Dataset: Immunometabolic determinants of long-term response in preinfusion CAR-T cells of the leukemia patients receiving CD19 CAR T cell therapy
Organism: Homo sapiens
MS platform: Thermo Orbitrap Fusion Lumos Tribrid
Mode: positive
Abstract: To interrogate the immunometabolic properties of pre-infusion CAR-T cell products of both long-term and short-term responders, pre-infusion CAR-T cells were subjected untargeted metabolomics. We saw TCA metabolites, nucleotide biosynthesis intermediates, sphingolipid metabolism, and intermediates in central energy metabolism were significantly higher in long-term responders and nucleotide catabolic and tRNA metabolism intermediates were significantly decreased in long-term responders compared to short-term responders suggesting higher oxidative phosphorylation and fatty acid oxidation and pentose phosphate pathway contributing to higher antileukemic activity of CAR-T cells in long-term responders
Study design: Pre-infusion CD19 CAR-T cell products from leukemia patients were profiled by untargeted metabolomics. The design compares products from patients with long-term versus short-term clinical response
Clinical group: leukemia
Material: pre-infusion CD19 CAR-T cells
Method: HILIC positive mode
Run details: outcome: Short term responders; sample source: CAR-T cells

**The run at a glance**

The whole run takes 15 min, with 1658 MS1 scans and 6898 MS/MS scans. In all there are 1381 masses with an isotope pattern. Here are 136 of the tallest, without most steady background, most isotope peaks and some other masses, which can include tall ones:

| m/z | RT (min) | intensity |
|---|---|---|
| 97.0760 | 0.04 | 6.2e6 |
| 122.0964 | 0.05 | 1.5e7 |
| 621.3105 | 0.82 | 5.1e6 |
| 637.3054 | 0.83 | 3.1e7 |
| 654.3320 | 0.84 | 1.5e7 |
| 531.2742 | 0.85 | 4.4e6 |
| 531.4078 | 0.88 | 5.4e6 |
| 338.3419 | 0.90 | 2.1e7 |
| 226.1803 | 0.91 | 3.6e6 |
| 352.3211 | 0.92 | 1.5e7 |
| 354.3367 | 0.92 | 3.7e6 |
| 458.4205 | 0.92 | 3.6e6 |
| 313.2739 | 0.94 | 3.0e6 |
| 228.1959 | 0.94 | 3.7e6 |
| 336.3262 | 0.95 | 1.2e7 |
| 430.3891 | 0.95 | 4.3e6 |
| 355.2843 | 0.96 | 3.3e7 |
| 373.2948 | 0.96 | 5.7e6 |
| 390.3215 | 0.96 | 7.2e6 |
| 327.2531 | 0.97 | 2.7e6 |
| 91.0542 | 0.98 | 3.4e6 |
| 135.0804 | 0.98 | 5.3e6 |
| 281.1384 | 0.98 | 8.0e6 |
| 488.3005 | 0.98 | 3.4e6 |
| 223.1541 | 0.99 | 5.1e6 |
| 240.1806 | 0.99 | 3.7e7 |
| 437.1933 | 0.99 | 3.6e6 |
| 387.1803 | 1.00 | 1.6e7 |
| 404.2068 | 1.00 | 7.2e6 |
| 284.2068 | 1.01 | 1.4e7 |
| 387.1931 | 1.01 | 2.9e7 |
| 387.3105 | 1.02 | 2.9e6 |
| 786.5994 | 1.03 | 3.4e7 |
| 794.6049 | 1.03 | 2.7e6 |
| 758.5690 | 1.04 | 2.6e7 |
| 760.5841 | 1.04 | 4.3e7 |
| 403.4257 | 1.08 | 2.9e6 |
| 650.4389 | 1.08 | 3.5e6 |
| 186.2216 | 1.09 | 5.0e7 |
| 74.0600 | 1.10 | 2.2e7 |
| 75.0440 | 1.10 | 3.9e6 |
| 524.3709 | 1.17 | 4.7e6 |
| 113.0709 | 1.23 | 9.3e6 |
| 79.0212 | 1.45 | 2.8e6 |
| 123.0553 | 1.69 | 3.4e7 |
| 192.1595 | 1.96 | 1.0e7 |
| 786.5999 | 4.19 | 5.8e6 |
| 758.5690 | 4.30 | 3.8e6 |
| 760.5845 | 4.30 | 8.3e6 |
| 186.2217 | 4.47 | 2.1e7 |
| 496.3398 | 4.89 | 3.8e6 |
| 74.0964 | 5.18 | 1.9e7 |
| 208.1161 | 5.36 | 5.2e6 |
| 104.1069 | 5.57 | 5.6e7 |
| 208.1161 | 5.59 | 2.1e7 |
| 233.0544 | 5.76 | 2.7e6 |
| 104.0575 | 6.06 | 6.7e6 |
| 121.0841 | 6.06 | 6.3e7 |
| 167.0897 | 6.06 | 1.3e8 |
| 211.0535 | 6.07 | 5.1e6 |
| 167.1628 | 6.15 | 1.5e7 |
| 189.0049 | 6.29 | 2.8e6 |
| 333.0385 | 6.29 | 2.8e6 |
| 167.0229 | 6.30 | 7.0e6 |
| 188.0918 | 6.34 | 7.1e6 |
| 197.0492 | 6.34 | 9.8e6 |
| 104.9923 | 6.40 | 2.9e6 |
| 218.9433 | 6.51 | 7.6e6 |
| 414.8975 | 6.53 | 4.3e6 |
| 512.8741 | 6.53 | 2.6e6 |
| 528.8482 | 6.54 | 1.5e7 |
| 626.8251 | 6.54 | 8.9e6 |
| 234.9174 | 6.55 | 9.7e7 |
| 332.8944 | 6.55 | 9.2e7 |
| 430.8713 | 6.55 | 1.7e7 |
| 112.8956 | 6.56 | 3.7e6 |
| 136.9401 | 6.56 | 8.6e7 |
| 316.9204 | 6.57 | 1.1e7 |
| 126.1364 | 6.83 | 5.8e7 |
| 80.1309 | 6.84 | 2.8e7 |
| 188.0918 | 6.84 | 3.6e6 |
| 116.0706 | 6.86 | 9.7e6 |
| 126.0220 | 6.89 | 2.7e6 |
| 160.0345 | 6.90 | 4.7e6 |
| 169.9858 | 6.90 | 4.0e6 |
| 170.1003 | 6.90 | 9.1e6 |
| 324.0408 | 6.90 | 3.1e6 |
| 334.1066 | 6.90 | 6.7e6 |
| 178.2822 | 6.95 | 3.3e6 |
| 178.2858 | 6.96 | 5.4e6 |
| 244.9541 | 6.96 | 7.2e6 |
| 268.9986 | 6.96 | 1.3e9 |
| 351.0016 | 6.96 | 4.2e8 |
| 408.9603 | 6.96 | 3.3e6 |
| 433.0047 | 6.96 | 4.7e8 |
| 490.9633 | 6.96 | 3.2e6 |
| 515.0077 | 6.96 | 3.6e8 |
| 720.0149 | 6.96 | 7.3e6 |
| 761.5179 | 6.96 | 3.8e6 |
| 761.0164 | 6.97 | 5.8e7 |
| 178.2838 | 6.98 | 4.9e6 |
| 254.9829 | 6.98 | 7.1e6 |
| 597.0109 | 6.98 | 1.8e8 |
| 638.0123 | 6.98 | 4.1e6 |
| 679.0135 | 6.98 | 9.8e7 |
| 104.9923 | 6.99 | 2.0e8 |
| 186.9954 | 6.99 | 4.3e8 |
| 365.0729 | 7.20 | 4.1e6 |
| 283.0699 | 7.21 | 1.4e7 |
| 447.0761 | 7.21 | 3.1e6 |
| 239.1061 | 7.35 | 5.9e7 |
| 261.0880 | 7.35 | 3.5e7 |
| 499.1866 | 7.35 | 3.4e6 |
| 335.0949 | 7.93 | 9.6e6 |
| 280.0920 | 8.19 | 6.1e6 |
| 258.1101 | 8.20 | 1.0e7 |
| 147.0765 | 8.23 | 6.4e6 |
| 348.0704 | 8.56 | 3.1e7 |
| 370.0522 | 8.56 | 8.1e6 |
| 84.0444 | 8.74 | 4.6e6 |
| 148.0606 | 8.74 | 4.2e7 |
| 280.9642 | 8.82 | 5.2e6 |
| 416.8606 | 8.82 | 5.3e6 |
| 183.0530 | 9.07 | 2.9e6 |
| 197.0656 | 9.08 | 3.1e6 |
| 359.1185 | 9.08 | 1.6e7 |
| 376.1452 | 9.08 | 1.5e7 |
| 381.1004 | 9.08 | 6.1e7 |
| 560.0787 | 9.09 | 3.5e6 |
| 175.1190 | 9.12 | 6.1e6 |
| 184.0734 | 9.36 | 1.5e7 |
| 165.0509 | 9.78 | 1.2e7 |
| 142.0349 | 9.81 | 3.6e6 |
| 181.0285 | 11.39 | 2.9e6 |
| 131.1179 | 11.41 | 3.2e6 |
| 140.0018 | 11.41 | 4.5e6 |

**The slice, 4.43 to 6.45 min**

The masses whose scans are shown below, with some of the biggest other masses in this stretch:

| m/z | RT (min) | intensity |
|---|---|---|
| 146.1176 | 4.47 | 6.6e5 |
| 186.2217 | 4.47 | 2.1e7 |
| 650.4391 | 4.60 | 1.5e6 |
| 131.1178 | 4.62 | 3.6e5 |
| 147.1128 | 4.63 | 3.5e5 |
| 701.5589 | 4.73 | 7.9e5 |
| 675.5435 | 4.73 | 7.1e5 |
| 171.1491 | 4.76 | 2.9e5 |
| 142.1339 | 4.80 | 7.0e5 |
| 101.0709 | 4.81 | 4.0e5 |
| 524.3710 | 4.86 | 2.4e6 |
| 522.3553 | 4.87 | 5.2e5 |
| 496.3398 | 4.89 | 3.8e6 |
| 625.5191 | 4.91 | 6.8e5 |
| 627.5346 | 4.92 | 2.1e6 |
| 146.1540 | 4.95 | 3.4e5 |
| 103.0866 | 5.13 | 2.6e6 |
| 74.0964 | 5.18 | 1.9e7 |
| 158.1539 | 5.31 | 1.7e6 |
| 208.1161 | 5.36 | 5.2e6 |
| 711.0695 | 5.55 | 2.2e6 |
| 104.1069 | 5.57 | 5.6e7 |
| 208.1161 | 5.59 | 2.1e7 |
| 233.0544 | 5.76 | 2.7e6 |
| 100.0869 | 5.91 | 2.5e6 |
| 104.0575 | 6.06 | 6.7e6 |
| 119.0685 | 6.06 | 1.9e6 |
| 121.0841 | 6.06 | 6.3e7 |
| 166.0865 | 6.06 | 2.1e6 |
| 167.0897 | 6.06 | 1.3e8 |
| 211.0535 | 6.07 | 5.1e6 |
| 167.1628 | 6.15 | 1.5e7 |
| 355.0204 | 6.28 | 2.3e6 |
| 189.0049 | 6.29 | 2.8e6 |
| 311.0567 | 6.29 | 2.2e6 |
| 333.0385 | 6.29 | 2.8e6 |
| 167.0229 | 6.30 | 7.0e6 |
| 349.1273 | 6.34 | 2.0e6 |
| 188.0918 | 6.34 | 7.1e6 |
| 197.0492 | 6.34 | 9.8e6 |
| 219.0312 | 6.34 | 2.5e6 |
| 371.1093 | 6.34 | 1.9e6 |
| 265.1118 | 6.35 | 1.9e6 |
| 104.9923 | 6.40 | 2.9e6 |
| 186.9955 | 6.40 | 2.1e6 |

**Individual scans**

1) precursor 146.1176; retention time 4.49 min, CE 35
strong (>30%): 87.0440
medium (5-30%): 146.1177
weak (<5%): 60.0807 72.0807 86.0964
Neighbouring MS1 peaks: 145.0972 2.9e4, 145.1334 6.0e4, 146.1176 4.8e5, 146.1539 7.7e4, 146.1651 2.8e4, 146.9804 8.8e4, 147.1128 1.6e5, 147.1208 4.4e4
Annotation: Ion formula C7H16NO2+; adduct and structure open. (p = 1.00).
Fragment ions:
146.1177 C7H16NO2+ (precursor)
87.0440 C4H7O2+ (loss of C3H9N)
86.0964 C5H12N+ (loss of C2H4O2)
60.0807 C3H10N+ (loss of C4H6O2)

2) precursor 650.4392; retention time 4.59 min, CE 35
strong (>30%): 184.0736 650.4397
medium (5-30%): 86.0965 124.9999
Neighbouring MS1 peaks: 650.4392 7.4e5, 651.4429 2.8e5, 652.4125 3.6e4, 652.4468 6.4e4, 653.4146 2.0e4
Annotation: [M]+ of PC 25:1;O, C33H65NO9P. (p = 0.98).
Fragment ions:
650.4397 C33H65NO9P+ (precursor)
184.0736 C5H15NO4P+
124.9999 C2H6O4P+
86.0965 C5H12N+

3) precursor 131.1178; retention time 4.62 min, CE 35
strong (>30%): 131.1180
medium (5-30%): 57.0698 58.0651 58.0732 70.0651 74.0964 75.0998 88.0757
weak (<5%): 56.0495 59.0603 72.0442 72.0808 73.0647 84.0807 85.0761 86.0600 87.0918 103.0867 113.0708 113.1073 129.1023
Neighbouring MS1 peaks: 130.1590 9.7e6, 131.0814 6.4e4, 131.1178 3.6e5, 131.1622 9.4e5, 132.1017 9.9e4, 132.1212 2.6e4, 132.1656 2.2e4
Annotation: Ion formula C6H15N2O+; adduct and structure open. Possibly formed in the source. (p = 1.00).
Fragment ions:
131.1180 C6H15N2O+ (precursor)
113.1073 C6H13N2+ (loss of H2O)
103.0867 C4H11N2O+ (loss of C2H4)
88.0757 C4H10NO+ (loss of C2H5N)
87.0918 C4H11N2+ (loss of C2H4O)
86.0600 C4H8NO+ (loss of C2H7N)
85.0761 C4H9N2+ (loss of C2H6O)
84.0807 C5H10N+ (loss of CH5NO)
74.0964 C4H12N+ (loss of C2H3NO)
73.0647 C4H9O+ (loss of C2H6N2)
72.0808 C4H10N+ (loss of C2H5NO)
72.0442 C3H6NO+ (loss of C3H9N)
70.0651 C4H8N+ (loss of C2H7NO)
59.0603 C2H7N2+ (loss of C4H8O)
58.0651 C3H8N+ (loss of C3H7NO)
57.0698 C4H9+ (loss of C2H6N2O)
56.0495 C3H6N+ (loss of C3H9NO)

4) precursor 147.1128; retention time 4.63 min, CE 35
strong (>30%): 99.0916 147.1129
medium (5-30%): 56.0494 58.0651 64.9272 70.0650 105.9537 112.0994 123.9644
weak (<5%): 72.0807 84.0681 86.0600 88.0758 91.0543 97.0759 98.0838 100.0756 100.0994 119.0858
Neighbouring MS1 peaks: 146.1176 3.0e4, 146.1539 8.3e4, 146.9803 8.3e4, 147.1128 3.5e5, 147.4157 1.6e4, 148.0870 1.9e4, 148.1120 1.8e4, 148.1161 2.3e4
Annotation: Ion formula C6H15N2O2+; adduct and structure open. (p = 1.00).
Fragment ions:
147.1129 C6H15N2O2+ (precursor)
99.0916 C5H11N2+ (loss of CH4O2)
70.0650 C4H8N+ (loss of C2H7NO2)
58.0651 C3H8N+ (loss of C3H7NO2)
56.0494 C3H6N+ (loss of C3H9NO2)

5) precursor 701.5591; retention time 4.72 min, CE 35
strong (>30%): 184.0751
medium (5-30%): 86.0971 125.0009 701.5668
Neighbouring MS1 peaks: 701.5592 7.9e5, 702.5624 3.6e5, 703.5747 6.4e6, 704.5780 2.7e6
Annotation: [M+H]+ of SM 34:2;O2, C39H77N2O6P. (p = 0.97).
Fragment ions:
701.5668 C39H78N2O6P+ (precursor)
184.0751 C12H10NO+
86.0971 C5H12N+

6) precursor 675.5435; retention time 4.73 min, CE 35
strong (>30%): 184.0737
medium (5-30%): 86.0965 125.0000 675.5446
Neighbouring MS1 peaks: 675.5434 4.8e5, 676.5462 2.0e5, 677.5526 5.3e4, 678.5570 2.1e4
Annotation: Likely formula C37H75N2O6P ([M+H]+, ion C37H76N2O6P+). (p = 0.96).
Fragment ions:
675.5446 C37H76N2O6P+ (precursor)
184.0737 C5H15NO4P+
125.0000 C2H6O4P+
86.0965 C5H12N+

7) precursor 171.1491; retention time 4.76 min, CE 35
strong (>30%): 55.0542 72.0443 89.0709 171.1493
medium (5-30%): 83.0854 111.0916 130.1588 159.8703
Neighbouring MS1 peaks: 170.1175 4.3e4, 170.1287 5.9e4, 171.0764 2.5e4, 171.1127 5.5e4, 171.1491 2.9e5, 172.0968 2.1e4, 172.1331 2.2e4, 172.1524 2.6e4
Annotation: Ion formula C9H19N2O+; adduct and structure open. Possibly formed in the source. (p = 1.00).
Fragment ions:
171.1493 C9H19N2O+ (precursor)
111.0916 C6H11N2+ (loss of C3H8O)
89.0709 C3H9N2O+ (loss of C6H10)
83.0854 C6H11+ (loss of C3H8N2O)
72.0443 C3H6NO+ (loss of C6H13N)
55.0542 C4H7+

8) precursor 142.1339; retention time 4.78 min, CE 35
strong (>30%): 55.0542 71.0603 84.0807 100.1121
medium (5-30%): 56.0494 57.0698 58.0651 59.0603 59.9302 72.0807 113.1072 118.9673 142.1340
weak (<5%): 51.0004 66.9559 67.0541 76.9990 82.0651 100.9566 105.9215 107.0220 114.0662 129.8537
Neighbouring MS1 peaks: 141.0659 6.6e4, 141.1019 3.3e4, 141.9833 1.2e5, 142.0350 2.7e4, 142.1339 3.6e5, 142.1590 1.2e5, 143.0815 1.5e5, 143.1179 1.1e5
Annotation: Ion formula C7H16N3+; adduct and structure open. (p = 1.00).
Fragment ions:
142.1340 C7H16N3+ (precursor)
113.1072 C6H13N2+ (loss of CH3N)
100.1121 C6H14N+ (loss of CH2N2)
84.0807 C5H10N+ (loss of C2H6N2)
72.0807 C4H10N+ (loss of C3H6N2)
71.0603 C3H7N2+ (loss of C4H9N)
59.0603 C2H7N2+ (loss of C5H9N)
58.0651 C3H8N+ (loss of C4H8N2)
57.0698 C4H9+ (loss of C3H7N3)
56.0494 C3H6N+ (loss of C4H10N2)
55.0542 C4H7+ (loss of C3H9N3)

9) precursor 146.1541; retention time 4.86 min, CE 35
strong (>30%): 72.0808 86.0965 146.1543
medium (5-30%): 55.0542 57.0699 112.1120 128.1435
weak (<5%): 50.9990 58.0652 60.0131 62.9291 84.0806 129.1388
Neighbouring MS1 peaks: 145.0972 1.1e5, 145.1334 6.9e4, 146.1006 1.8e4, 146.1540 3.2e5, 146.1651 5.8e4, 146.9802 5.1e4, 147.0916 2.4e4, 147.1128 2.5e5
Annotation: Likely formula C8H19NO ([M+H]+, ion C8H20NO+). (p = 0.99).
Fragment ions:
146.1543 C8H20NO+ (precursor)
128.1435 C8H18N+ (loss of H2O)
112.1120 C7H14N+
86.0965 C5H12N+ (loss of C3H8O)
84.0806 C5H10N+
72.0808 C4H10N+ (loss of C4H10O)
58.0652 C3H8N+ (loss of C5H12O)
57.0699 C4H9+ (loss of C4H11NO)
55.0542 C4H7+

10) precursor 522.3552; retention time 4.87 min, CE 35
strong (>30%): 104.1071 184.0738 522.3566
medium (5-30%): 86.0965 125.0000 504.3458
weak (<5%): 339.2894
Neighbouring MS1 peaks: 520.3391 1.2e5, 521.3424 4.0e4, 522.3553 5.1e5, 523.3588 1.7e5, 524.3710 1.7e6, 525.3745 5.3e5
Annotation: [M+H]+ of LPC 18:1, C26H52NO7P (rule-based lipid annotation).
Fragment ions:
522.3566 C26H53NO7P+ (precursor)
504.3458 C26H51NO6P+ (loss of H2O)
184.0738 C5H15NO4P+
125.0000 C2H6O4P+
104.1071 C5H14NO+
86.0965 C5H12N+

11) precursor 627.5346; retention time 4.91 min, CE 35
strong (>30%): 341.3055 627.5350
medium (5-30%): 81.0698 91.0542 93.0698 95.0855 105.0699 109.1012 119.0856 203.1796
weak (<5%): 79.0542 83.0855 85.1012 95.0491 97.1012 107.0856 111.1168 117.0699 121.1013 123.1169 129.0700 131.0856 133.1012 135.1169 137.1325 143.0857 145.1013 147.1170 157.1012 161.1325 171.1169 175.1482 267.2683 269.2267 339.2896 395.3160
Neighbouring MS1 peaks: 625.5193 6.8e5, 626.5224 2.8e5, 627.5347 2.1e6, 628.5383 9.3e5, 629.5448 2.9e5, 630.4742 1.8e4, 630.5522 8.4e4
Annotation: Ion formula C41H71O4+; adduct and structure open. (p = 0.96). Class: Glycerolipids.
Fragment ions:
627.5350 C41H71O4+ (precursor)
395.3160 C24H43O4+
341.3055 C21H41O3+
269.2267 C20H29+
267.2683 C18H35O+
203.1796 C15H23+
161.1325 C12H17+
157.1012 C12H13+
147.1170 C11H15+
145.1013 C11H13+
133.1012 C10H13+
131.0856 C10H11+
129.0700 C10H9+
123.1169 C9H15+
121.1013 C9H13+
119.0856 C9H11+
117.0699 C9H9+
109.1012 C8H13+
107.0856 C8H11+
105.0699 C8H9+
97.1012 C7H13+
95.0855 C7H11+
93.0698 C7H9+
91.0542 C7H7+
85.1012 C6H13+
83.0855 C6H11+
81.0698 C6H9+
79.0542 C6H7+

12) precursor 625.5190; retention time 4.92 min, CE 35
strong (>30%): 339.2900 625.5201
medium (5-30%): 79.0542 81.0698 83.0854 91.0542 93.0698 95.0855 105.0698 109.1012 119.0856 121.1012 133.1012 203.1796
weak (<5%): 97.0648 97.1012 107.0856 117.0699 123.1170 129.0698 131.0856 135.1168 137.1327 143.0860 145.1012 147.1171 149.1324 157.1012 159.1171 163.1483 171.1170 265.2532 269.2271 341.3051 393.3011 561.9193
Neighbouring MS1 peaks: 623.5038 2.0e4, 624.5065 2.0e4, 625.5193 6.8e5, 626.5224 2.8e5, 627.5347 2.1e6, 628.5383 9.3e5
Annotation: Likely formula C41H70O5 ([M+H-H2O]+, ion C41H69O4+). (p = 0.97). Class: Glycerolipids.
Fragment ions:
625.5201 C41H69O4+ (precursor)
393.3011 C24H41O4+
341.3051 C21H41O3+
339.2900 C21H39O3+
269.2271 C20H29+
265.2532 C18H33O+
203.1796 C15H23+
149.1324 C11H17+
147.1171 C11H15+
145.1012 C11H13+
135.1168 C10H15+
133.1012 C10H13+
131.0856 C10H11+
129.0698 C10H9+
123.1170 C9H15+
121.1012 C9H13+
119.0856 C9H11+
117.0699 C9H9+
109.1012 C8H13+
107.0856 C8H11+
105.0698 C8H9+
97.1012 C7H13+
97.0648 C6H9O+
95.0855 C7H11+
93.0698 C7H9+
91.0542 C7H7+
83.0854 C6H11+
81.0698 C6H9+
79.0542 C6H7+

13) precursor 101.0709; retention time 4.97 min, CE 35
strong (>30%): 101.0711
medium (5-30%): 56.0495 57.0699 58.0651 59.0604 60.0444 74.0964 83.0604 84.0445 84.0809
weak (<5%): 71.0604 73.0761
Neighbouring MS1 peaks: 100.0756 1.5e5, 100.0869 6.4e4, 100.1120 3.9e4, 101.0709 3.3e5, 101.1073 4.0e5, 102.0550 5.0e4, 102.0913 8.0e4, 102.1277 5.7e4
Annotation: Likely formula C4H8N2O ([M+H]+, ion C4H9N2O+). (p = 0.88) The spectrum may be mixed.
Fragment ions:
101.0711 C4H9N2O+ (precursor)
84.0445 C4H6NO+ (loss of NH3)
83.0604 C4H7N2+ (loss of H2O)
73.0761 C3H9N2+ (loss of CO)
71.0604 C3H7N2+ (loss of CH2O)
60.0444 C2H6NO+ (loss of C2H3N)
59.0604 C2H7N2+ (loss of C2H2O)
58.0651 C3H8N+ (loss of HNCO)
56.0495 C3H6N+ (loss of CH3NO)

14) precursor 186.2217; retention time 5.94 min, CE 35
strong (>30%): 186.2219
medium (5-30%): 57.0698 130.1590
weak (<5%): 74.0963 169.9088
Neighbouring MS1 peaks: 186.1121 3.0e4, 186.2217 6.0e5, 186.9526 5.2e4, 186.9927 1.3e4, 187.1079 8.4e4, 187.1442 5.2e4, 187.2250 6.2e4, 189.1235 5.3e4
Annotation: Ion formula C12H28N+; adduct and structure open. (p = 1.00). Class: Organonitrogen compounds.
Fragment ions:
186.2219 C12H28N+ (precursor)
130.1590 C8H20N+ (loss of C4H8)
74.0963 C4H12N+
57.0698 C4H9+

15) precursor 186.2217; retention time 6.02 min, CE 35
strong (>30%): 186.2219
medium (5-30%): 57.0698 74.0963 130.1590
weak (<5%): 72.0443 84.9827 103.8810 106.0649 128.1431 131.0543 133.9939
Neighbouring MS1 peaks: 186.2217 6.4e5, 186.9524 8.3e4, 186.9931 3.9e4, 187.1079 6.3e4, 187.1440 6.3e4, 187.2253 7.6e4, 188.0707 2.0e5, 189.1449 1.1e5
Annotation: Ion formula C12H28N+; adduct and structure open. (p = 1.00). Class: Organonitrogen compounds.
Fragment ions:
186.2219 C12H28N+ (precursor)
130.1590 C8H20N+ (loss of C4H8)
128.1431 C8H18N+ (loss of C4H10)
74.0963 C4H12N+
57.0698 C4H9+

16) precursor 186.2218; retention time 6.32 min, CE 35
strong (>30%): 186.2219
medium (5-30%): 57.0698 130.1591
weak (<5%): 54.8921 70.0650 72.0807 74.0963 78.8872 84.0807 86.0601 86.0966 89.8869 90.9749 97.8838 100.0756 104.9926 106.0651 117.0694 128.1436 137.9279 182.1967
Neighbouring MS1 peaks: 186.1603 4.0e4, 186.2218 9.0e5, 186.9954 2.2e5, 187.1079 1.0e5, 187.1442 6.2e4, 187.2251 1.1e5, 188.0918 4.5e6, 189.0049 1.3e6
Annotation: Ion formula C12H28N+; adduct and structure open. (p = 1.00). Class: Organonitrogen compounds.
Fragment ions:
186.2219 C12H28N+ (precursor)
130.1591 C8H20N+ (loss of C4H8)
128.1436 C8H18N+ (loss of C4H10)
86.0966 C5H12N+
74.0963 C4H12N+
72.0807 C4H10N+
57.0698 C4H9+

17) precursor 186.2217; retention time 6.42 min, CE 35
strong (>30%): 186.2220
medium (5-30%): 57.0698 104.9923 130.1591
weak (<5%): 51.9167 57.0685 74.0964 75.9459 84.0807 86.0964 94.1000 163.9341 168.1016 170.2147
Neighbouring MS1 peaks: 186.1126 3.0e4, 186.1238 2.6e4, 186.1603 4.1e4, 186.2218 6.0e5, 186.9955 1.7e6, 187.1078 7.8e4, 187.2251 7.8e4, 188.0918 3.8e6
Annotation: Ion formula C12H28N+; adduct and structure open. (p = 1.00). Class: Organonitrogen compounds.
Fragment ions:
186.2220 C12H28N+ (precursor)
130.1591 C8H20N+ (loss of C4H8)
86.0964 C5H12N+
74.0964 C4H12N+
57.0698 C4H9+

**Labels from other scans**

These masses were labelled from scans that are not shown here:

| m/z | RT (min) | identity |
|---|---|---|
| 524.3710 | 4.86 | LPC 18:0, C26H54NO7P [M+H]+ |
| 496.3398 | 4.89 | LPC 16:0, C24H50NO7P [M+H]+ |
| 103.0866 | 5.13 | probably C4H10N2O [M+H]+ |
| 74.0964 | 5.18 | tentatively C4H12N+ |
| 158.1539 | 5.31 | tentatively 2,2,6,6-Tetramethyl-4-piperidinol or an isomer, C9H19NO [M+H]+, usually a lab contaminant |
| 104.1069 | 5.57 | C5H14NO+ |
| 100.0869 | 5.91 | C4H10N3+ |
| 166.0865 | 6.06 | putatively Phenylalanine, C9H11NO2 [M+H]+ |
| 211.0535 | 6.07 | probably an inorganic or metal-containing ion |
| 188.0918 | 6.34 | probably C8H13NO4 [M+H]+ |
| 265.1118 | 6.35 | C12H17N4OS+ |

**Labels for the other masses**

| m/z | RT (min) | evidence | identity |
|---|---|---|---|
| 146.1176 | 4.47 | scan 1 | C7H16NO2+ |
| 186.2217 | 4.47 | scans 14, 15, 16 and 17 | C12H28N+ |
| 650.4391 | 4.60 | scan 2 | PC 25:1;O, C33H65NO9P [M]+ |
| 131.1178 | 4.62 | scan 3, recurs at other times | C6H15N2O+ (perhaps background, or a peak's tail) |
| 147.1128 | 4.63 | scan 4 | C6H15N2O2+ |
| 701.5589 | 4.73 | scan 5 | SM 34:2;O2, C39H77N2O6P [M+H]+ |
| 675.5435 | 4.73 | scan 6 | probably C37H75N2O6P [M+H]+ |
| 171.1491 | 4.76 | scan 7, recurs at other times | C9H19N2O+ (perhaps background, or a peak's tail) |
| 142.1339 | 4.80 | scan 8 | C7H16N3+ |
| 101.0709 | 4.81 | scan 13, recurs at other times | probably C4H8N2O [M+H]+ (the spectrum may be mixed) (perhaps background, or a peak's tail) |
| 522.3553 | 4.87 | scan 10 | LPC 18:1, C26H52NO7P [M+H]+ |
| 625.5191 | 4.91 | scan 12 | probably C41H70O5 [M+H-H2O]+ |
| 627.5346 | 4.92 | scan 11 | C41H71O4+ |
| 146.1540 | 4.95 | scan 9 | probably C8H19NO [M+H]+ |
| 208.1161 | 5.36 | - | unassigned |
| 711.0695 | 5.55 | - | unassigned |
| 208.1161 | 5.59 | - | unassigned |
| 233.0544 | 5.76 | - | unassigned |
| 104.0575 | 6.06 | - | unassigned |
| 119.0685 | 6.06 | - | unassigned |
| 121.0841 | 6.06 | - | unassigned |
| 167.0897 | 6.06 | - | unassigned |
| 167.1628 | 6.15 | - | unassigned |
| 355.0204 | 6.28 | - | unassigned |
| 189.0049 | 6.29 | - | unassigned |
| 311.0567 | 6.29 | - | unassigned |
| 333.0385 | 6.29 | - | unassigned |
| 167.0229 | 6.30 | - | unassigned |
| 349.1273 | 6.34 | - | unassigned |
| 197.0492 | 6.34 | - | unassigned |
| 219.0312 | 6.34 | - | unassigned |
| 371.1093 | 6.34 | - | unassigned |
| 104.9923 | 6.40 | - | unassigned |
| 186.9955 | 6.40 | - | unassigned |